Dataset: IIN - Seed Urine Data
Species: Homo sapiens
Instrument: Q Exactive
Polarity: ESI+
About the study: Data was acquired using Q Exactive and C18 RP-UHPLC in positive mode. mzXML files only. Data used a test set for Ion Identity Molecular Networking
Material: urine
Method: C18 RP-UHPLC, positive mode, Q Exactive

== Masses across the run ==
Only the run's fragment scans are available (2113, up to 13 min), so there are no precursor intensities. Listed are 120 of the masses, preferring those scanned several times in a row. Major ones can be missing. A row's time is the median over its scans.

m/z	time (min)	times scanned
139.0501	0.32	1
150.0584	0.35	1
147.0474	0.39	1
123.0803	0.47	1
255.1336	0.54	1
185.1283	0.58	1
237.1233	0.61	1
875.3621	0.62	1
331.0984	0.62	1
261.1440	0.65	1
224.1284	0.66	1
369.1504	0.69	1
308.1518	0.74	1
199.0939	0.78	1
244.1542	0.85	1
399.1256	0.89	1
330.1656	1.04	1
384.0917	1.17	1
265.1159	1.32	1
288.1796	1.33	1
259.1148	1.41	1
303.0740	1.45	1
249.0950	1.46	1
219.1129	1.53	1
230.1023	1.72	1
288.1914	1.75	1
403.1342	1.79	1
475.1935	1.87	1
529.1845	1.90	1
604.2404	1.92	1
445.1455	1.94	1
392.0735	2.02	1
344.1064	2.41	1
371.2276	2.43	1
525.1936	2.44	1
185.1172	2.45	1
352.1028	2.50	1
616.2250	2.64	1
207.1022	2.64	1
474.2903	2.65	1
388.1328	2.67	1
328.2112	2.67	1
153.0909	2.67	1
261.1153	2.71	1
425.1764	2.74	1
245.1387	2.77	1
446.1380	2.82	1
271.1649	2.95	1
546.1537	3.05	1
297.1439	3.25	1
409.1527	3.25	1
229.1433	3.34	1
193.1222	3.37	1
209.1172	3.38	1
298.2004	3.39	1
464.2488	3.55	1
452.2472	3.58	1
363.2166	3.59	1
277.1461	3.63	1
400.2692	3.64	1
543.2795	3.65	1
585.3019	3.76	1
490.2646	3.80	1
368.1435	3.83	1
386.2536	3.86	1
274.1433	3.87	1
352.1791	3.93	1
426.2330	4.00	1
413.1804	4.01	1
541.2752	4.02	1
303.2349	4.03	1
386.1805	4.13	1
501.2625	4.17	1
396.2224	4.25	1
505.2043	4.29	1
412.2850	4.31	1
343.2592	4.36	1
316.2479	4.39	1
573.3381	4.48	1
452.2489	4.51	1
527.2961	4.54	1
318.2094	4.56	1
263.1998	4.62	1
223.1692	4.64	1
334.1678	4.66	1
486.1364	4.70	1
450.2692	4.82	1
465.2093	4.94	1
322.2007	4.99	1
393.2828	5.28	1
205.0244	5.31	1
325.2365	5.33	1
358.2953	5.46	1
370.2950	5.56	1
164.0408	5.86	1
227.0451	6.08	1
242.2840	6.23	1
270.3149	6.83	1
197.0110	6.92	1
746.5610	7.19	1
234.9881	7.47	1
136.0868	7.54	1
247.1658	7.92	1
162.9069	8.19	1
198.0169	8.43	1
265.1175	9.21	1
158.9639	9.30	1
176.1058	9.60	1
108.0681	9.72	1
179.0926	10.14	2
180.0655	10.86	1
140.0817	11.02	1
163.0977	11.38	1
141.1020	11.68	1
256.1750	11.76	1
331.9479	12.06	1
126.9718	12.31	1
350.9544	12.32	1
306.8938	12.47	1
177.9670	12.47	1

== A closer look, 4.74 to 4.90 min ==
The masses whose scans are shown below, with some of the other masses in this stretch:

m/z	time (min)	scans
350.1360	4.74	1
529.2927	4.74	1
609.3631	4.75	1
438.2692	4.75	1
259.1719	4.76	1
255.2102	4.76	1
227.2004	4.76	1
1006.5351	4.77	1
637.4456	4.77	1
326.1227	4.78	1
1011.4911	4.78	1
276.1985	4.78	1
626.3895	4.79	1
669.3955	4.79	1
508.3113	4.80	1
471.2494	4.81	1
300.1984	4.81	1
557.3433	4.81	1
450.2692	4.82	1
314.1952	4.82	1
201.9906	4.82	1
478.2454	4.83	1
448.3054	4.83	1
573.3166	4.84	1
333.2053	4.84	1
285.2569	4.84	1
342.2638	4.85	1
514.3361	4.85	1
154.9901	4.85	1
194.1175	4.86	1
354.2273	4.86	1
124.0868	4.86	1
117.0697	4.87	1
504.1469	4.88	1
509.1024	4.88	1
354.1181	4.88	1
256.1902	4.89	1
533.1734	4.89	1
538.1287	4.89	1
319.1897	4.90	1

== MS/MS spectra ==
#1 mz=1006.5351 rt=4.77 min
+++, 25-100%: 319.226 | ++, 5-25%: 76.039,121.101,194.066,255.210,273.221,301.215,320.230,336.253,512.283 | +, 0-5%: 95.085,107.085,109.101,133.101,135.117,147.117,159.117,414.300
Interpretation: Ion formula probably C52H80NO18+. This ion alone may not settle the call. (p = 0.81).
Peak assignments:
  76.039: C2H6NO2+
  121.101: C9H13+
  194.066: C6H12NO6+
  255.210: C19H27+
  273.221: C19H29O+
  301.215: C20H29O2+
  319.226: C20H31O3+
  336.253: C20H34NO3+

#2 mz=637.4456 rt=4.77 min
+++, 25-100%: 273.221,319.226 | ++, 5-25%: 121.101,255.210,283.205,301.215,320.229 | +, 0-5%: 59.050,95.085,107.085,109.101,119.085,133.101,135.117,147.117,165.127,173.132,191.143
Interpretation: Composition C40H61O6+; not identified further. (p = 1.00).
Peak assignments:
  109.101: C8H13+
  121.101: C9H13+
  165.127: C11H17O+
  255.210: C19H27+
  273.221: C19H29O+
  283.205: C20H27O+
  301.215: C20H29O2+
  319.226: C20H31O3+

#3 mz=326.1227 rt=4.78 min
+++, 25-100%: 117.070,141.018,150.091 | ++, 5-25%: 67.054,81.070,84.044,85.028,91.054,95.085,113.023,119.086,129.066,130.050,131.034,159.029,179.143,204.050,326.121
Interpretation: Composition C15H20NO7+; not identified further. (p = 0.98).
Peak assignments:
  67.054: C5H7+
  81.070: C6H9+
  84.044: C4H6NO+
  85.028: C4H5O2+
  91.054: C7H7+
  95.085: C7H11+
  113.023: C5H5O3+
  117.070: C9H9+
  119.086: C9H11+
  130.050: C5H8NO3+
  131.034: C5H7O4+
  141.018: C6H5O4+
  150.091: C9H12NO+
  159.029: C6H7O5+
  179.143: C12H19O+
  204.050: C7H10NO6+
  326.121: C15H20NO7+ precursor

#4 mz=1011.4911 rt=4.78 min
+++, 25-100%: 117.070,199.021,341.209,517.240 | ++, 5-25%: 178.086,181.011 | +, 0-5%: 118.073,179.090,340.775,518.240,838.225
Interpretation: Ion formula probably C52H76NaO18+. (p = 0.83).
Peak assignments:
  117.070: C9H9+
  181.011: C6H6NaO5+
  199.021: C6H8NaO6+
  341.209: C20H30NaO3+
  517.240: C26H38NaO9+

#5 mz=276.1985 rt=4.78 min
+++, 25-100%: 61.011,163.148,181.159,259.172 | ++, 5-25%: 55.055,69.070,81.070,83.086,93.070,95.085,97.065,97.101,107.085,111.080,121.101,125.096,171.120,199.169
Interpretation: Formula candidates: C14H30NO2S+, score 0.81. If right, neutral C14H29NO2S, [M+H]+. If C14H30NO2S+: peaks explained: 259.172 C14H27O2S+, 199.169 C12H23O2+, 181.159 C12H21O+, 171.120 C10H19S+, 163.148 C12H19+, 125.096 C8H13O+, 121.101 C9H13+, 111.080 C7H11O+, 107.085 C8H11+, 97.101 C7H13+, 97.065 C6H9O+, 95.085 C7H11+, 93.070 C7H9+, 83.086 C6H11+, 81.070 C6H9+, 69.070 C5H9+, 61.011 C2H5S+, 55.055 C4H7+. Losses from the precursor: NH3 to 259.172.

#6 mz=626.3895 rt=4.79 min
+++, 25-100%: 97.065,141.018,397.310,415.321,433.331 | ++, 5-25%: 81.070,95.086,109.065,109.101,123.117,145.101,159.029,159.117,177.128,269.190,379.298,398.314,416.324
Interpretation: Likely formula C33H52O10 ([M+NH4]+, ion C33H56NO10+). (p = 0.93).
Peak assignments:
  81.070: C6H9+
  95.086: C7H11+
  97.065: C6H9O+
  109.065: C7H9O+
  109.101: C8H13+
  123.117: C9H15+
  141.018: C6H5O4+
  145.101: C11H13+
  159.029: C6H7O5+
  159.117: C12H15+
  177.128: C12H17O+
  269.190: C19H25O+
  397.310: C27H41O2+
  415.321: C27H43O3+
  433.331: C27H45O4+

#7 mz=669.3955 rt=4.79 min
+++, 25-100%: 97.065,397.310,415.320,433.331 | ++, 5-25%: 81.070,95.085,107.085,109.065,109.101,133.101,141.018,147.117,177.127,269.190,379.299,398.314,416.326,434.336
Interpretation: Formula candidates: C34H57N2O11+, score 0.27. Fragments with one fitting formula: 147.117 C11H15+, 133.101 C10H13+, 109.101 C8H13+, 109.065 C7H9O+, 107.085 C8H11+, 97.065 C6H9O+, 95.085 C7H11+, 81.070 C6H9+.

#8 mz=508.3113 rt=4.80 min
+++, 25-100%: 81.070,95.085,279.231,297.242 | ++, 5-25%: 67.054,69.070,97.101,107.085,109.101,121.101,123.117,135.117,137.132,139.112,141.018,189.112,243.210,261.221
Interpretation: Likely formula C24H42O10 ([M+NH4]+, ion C24H46NO10+). (p = 0.97). Class: Fatty Acyls.
Peak assignments:
  67.054: C5H7+
  69.070: C5H9+
  81.070: C6H9+
  95.085: C7H11+
  97.101: C7H13+
  107.085: C8H11+
  109.101: C8H13+
  121.101: C9H13+
  123.117: C9H15+
  135.117: C10H15+
  137.132: C10H17+
  139.112: C9H15O+
  141.018: C6H5O4+
  189.112: C9H17O4+
  243.210: C18H27+
  261.221: C18H29O+
  279.231: C18H31O2+
  297.242: C18H33O3+
Chance of each structure for C24H42O10 [M+NH4]+:
  12-Hydroxy-13-O-glucuronoside-octadec-9Z-enoate, CCCCCC(O)C(CC=CCCCCCCCC(=O)O)OC1OC(C(=O)O)C(O)C(O)C1O, p=0.11
  12-O-Glucuronoside-13-hydroxyoctadec-9Z-enoate, CCCCCC(OC1OC(C(=O)O)C(O)C(O)C1O)C(O)CC=CCCCCCCCC(=O)O, p=0.11
  9-Hydroxy-10-O-glucuronoside-12Z-octadecenoate, CCCCCC=CCC(OC1OC(C(=O)O)C(O)C(O)C1O)C(O)CCCCCCCC(=O)O, p=0.06
  10-Hydroxy-octadec-12Z-enoate-9-glucuronide, CCCCCC=CCC(O)C(CCCCCCCC(=O)O)OC1OC(C(=O)O)C(O)C(O)C1O, p=0.04
  none of these, p=0.68

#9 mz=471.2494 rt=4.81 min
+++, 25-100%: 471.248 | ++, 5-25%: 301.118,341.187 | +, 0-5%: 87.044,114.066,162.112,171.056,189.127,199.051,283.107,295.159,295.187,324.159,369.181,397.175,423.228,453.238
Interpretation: Likely formula C21H40N2O6S ([M+Na]+, ion C21H40N2NaO6S+). (p = 0.71).
Peak assignments:
  87.044: C4H7O2+
  162.112: C7H16NO3+
  189.127: C13H17O+
  295.159: C13H27O5S+
  301.118: C11H22N2NaO4S+
  324.159: C15H27NNaO3S+
  341.187: C15H30N2NaO3S+
  369.181: C16H30N2NaO4S+
  397.175: C17H30N2NaO5S+ loss of C4H10O
  423.228: C20H36N2NaO4S+ loss of CH4O2
  453.238: C21H38N2NaO5S+ loss of H2O
  471.248: C21H40N2NaO6S+ precursor
Chance of each structure for C21H40N2O6S [M+Na]+:
  CCCCCCCC(O)CC(=O)SCCNC(=O)CCNC(=O)C(O)C(C)(C)CO (in silico), p=0.13
  none of these, p=0.87

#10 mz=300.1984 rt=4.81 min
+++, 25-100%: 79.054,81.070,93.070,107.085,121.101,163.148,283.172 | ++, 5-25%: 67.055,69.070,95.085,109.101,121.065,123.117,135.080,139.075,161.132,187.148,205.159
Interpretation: Composition C16H30NO2S+; not identified further. (p = 0.93).
Peak assignments:
  67.055: C5H7+
  69.070: C5H9+
  79.054: C6H7+
  81.070: C6H9+
  93.070: C7H9+
  95.085: C7H11+
  107.085: C8H11+
  109.101: C8H13+
  121.065: C8H9O+
  121.101: C9H13+
  123.117: C9H15+
  135.080: C9H11O+
  139.075: C8H11O2+
  161.132: C12H17+
  163.148: C12H19+
  187.148: C14H19+
  205.159: C14H21O+
  283.172: C16H27O2S+ loss of NH3

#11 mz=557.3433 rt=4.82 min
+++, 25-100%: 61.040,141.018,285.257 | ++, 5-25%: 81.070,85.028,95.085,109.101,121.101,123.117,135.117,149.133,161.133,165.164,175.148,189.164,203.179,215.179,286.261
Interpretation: Formula candidates: C28H49N2O9+, score 0.56. If C28H49N2O9+: assigned product ions: 285.257 C21H33+, 215.179 C16H23+, 203.179 C15H23+, 189.164 C14H21+, 175.148 C13H19+, 165.164 C12H21+, 161.133 C12H17+, 149.133 C11H17+, 141.018 C6H5O4+, 135.117 C10H15+, 123.117 C9H15+, 121.101 C9H13+, 109.101 C8H13+, 95.085 C7H11+, 85.028 C4H5O2+, 81.070 C6H9+.

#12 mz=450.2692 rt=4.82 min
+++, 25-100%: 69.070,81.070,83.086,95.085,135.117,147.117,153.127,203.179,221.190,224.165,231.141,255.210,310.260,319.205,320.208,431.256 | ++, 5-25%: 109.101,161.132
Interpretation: Ion formula probably C21H40NO9+. This ion alone may not settle the call. (p = 0.78).
Peak assignments:
  69.070: C5H9+
  81.070: C6H9+
  83.086: C6H11+
  95.085: C7H11+
  109.101: C8H13+
  135.117: C10H15+
  147.117: C11H15+
  153.127: C10H17O+
  161.132: C12H17+
  203.179: C15H23+
  221.190: C15H25O+
  224.165: C13H22NO2+
  255.210: C19H27+

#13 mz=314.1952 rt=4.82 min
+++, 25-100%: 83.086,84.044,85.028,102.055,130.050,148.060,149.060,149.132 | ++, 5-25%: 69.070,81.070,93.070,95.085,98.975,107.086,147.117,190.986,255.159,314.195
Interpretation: Composition C16H28NO5+; not identified further. (p = 0.99).
Peak assignments:
  69.070: C5H9+
  81.070: C6H9+
  83.086: C6H11+
  84.044: C4H6NO+
  85.028: C4H5O2+
  93.070: C7H9+
  95.085: C7H11+
  102.055: C4H8NO2+
  107.086: C8H11+
  130.050: C5H8NO3+
  147.117: C11H15+
  148.060: C5H10NO4+
  149.060: C9H9O2+
  149.132: C11H17+
  255.159: C14H23O4+ loss of C2H5NO
  314.195: C16H28NO5+ precursor

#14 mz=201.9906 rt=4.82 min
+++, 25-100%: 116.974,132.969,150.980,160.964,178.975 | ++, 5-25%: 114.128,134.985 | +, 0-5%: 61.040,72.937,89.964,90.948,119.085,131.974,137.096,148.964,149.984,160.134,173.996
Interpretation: Reads as inorganic or metal-containing ion. (p = 0.80)

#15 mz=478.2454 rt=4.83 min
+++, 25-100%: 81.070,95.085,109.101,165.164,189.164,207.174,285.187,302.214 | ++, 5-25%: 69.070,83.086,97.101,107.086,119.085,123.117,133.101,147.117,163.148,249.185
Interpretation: Losses from the precursor: C6H8O6 to 302.214. Fragments with one fitting formula: 165.164 C12H21+, 163.148 C12H19+, 147.117 C11H15+, 133.101 C10H13+, 123.117 C9H15+, 119.085 C9H11+, 109.101 C8H13+, 107.086 C8H11+, 97.101 C7H13+, 95.085 C7H11+, 83.086 C6H11+, 81.070 C6H9+, 69.070 C5H9+.

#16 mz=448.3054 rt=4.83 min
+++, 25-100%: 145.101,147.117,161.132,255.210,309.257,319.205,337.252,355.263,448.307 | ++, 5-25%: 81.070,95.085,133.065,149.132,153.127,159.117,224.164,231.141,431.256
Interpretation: Ion formula probably C26H42NO5+. (p = 0.81).
Peak assignments:
  81.070: C6H9+
  95.085: C7H11+
  133.065: C9H9O+
  145.101: C11H13+
  147.117: C11H15+
  149.132: C11H17+
  153.127: C10H17O+
  159.117: C12H15+
  161.132: C12H17+
  224.164: C13H22NO2+
  255.210: C19H27+
  309.257: C23H33+
  319.205: C23H27O+
  337.252: C24H33O+
  355.263: C24H35O2+ loss of C2H7NO3
  448.307: C26H42NO5+ precursor

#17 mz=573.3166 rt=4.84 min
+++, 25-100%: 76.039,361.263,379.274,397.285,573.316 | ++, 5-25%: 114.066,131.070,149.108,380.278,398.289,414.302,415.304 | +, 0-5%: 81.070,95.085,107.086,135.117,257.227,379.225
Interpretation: Ion formula probably C31H45N2O8+. (p = 0.70).
Peak assignments:
  76.039: C2H6NO2+
  81.070: C6H9+
  95.085: C7H11+
  107.086: C8H11+
  131.070: C6H11O3+
  135.117: C10H15+
  149.108: C9H13N2+
  257.227: C19H29+
  361.263: C25H33N2+
  379.225: C25H31O3+
  379.274: C25H35N2O+
  397.285: C25H37N2O2+
  414.302: C26H40NO3+
  573.316: C31H45N2O8+ precursor

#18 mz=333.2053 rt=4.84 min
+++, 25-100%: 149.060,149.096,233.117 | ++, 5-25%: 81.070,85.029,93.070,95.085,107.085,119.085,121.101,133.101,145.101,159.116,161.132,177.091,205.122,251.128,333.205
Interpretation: Composition C20H29O4+; not identified further. (p = 0.99).
Peak assignments:
  81.070: C6H9+
  85.029: C4H5O2+
  93.070: C7H9+
  95.085: C7H11+
  107.085: C8H11+
  119.085: C9H11+
  121.101: C9H13+
  133.101: C10H13+
  145.101: C11H13+
  149.060: C9H9O2+
  149.096: C10H13O+
  159.116: C12H15+
  161.132: C12H17+
  177.091: C11H13O2+
  205.122: C13H17O2+
  233.117: C14H17O3+
  251.128: C14H19O4+ loss of C6H10
  333.205: C20H29O4+ precursor

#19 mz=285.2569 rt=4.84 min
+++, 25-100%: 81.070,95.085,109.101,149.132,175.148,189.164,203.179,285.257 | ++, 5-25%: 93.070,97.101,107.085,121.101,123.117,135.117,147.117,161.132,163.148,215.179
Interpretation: Composition C21H33+; not identified further. (p = 1.00).
Peak assignments:
  81.070: C6H9+
  93.070: C7H9+
  95.085: C7H11+
  97.101: C7H13+
  107.085: C8H11+
  109.101: C8H13+
  121.101: C9H13+
  123.117: C9H15+
  135.117: C10H15+
  147.117: C11H15+
  149.132: C11H17+
  161.132: C12H17+
  163.148: C12H19+
  175.148: C13H19+
  189.164: C14H21+ loss of C7H12
  203.179: C15H23+ loss of C6H10
  215.179: C16H23+ loss of C5H10
  285.257: C21H33+ precursor

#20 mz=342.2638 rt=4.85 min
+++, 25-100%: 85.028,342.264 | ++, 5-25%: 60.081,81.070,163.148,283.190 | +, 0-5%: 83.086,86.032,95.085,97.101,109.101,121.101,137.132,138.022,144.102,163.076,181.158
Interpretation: [M+H]+ of CAR 12:1, C19H35NO4 (rule-based lipid annotation).
Peak assignments:
  60.081: C3H10N+
  81.070: C6H9+
  85.028: C4H5O2+
  163.148: C12H19+
  181.158: C12H21O+
  283.190: C16H27O4+ loss of C3H9N
  342.264: C19H36NO4+ precursor

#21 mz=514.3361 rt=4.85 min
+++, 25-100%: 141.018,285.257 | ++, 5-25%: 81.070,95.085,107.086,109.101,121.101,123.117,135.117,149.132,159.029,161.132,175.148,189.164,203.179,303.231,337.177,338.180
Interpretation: [M+NH4]+ of C27H44O8; a weak lead is Pregnanediol glucuronide, CC(O)C1CCC2C3CCC4CC(OC5OC(C(=O)O)C(O)C(O)C5O)CCC4(C)C3CCC12C or something close to it. (p = 0.55).
Peak assignments:
  81.070: C6H9+
  95.085: C7H11+
  107.086: C8H11+
  109.101: C8H13+
  121.101: C9H13+
  123.117: C9H15+
  135.117: C10H15+
  141.018: C6H5O4+
  149.132: C11H17+
  159.029: C6H7O5+
  161.132: C12H17+
  175.148: C13H19+
  189.164: C14H21+
  203.179: C15H23+
  285.257: C21H33+
  303.231: C20H31O2+
  338.180: C14H28NO8+

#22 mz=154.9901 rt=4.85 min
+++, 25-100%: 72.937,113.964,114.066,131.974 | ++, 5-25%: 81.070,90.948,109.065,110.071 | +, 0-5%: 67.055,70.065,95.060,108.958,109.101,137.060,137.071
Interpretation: Probably not a sample metabolite as such: iron adduct ion, FeC4H7N2O+. (p = 0.89)

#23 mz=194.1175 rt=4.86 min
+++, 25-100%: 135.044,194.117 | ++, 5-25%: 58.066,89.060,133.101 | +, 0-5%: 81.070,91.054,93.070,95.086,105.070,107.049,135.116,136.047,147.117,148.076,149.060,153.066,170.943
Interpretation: Composition C11H16NO2+; not identified further. (p = 1.00).
Peak assignments:
  58.066: C3H8N+
  91.054: C7H7+
  107.049: C7H7O+ loss of C4H9NO
  133.101: C10H13+ loss of CH3NO2
  135.044: C8H7O2+ loss of C3H9N
  135.116: C10H15+ loss of CHNO2
  148.076: C9H10NO+ loss of C2H6O
  194.117: C11H16NO2+ precursor
Chance of each structure for C11H16NO2 [M]+:
  (4-carboxyphenyl)methyl-trimethylazanium, C[N+](C)(C)Cc1ccc(C(=O)O)cc1, p=0.15
  none of these, p=0.85

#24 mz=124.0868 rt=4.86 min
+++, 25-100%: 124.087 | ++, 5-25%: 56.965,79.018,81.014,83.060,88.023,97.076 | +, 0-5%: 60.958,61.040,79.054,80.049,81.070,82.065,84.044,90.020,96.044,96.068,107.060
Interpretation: Composition C6H10N3+; not identified further.

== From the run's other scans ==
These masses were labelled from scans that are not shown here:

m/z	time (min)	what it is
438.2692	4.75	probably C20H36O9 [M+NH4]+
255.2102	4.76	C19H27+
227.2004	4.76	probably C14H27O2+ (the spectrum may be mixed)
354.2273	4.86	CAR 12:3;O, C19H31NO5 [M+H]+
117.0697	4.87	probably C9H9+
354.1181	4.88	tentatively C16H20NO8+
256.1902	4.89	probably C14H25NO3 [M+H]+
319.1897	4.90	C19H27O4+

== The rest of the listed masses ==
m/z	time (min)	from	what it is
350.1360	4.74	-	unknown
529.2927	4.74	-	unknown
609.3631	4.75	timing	probably [M+H]+ of the molecule that gives 626.3895 (C33H52O10)
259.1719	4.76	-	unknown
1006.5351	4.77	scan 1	tentatively C52H80NO18+
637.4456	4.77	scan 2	C40H61O6+
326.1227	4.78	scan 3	C15H20NO7+
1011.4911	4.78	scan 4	tentatively C52H76NaO18+
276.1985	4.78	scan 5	unknown
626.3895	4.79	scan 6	probably C33H52O10 [M+NH4]+
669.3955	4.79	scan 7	unknown
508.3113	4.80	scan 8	probably C24H42O10 [M+NH4]+
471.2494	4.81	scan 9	probably C21H40N2O6S [M+Na]+
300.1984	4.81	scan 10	C16H30NO2S+
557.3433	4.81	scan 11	unknown
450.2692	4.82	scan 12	tentatively C21H40NO9+
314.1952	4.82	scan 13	C16H28NO5+
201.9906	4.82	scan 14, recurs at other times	probably an inorganic or metal-containing ion (perhaps background, or a peak's tail)
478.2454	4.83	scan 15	unknown
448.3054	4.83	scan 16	tentatively C26H42NO5+
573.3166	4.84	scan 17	tentatively C31H45N2O8+
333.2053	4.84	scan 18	C20H29O4+
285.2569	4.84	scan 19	C21H33+
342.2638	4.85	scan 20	CAR 12:1, C19H35NO4 [M+H]+
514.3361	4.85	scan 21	tentatively Pregnanediol glucuronide or an isomer, C27H44O8 [M+NH4]+
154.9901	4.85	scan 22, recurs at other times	probably an iron adduct ion (perhaps background, or a peak's tail)
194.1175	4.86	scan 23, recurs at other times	C11H16NO2+ (perhaps background, or a peak's tail)
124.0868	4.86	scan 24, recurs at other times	probably C6H10N3+ (perhaps background, or a peak's tail)
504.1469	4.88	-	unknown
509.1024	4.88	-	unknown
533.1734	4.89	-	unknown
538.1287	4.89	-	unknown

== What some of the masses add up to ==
- At 4.79 min, 2 masses probably come from one molecule, C33H52O10: 626.3895 [M+NH4]+ and 609.3631 [M+H]+.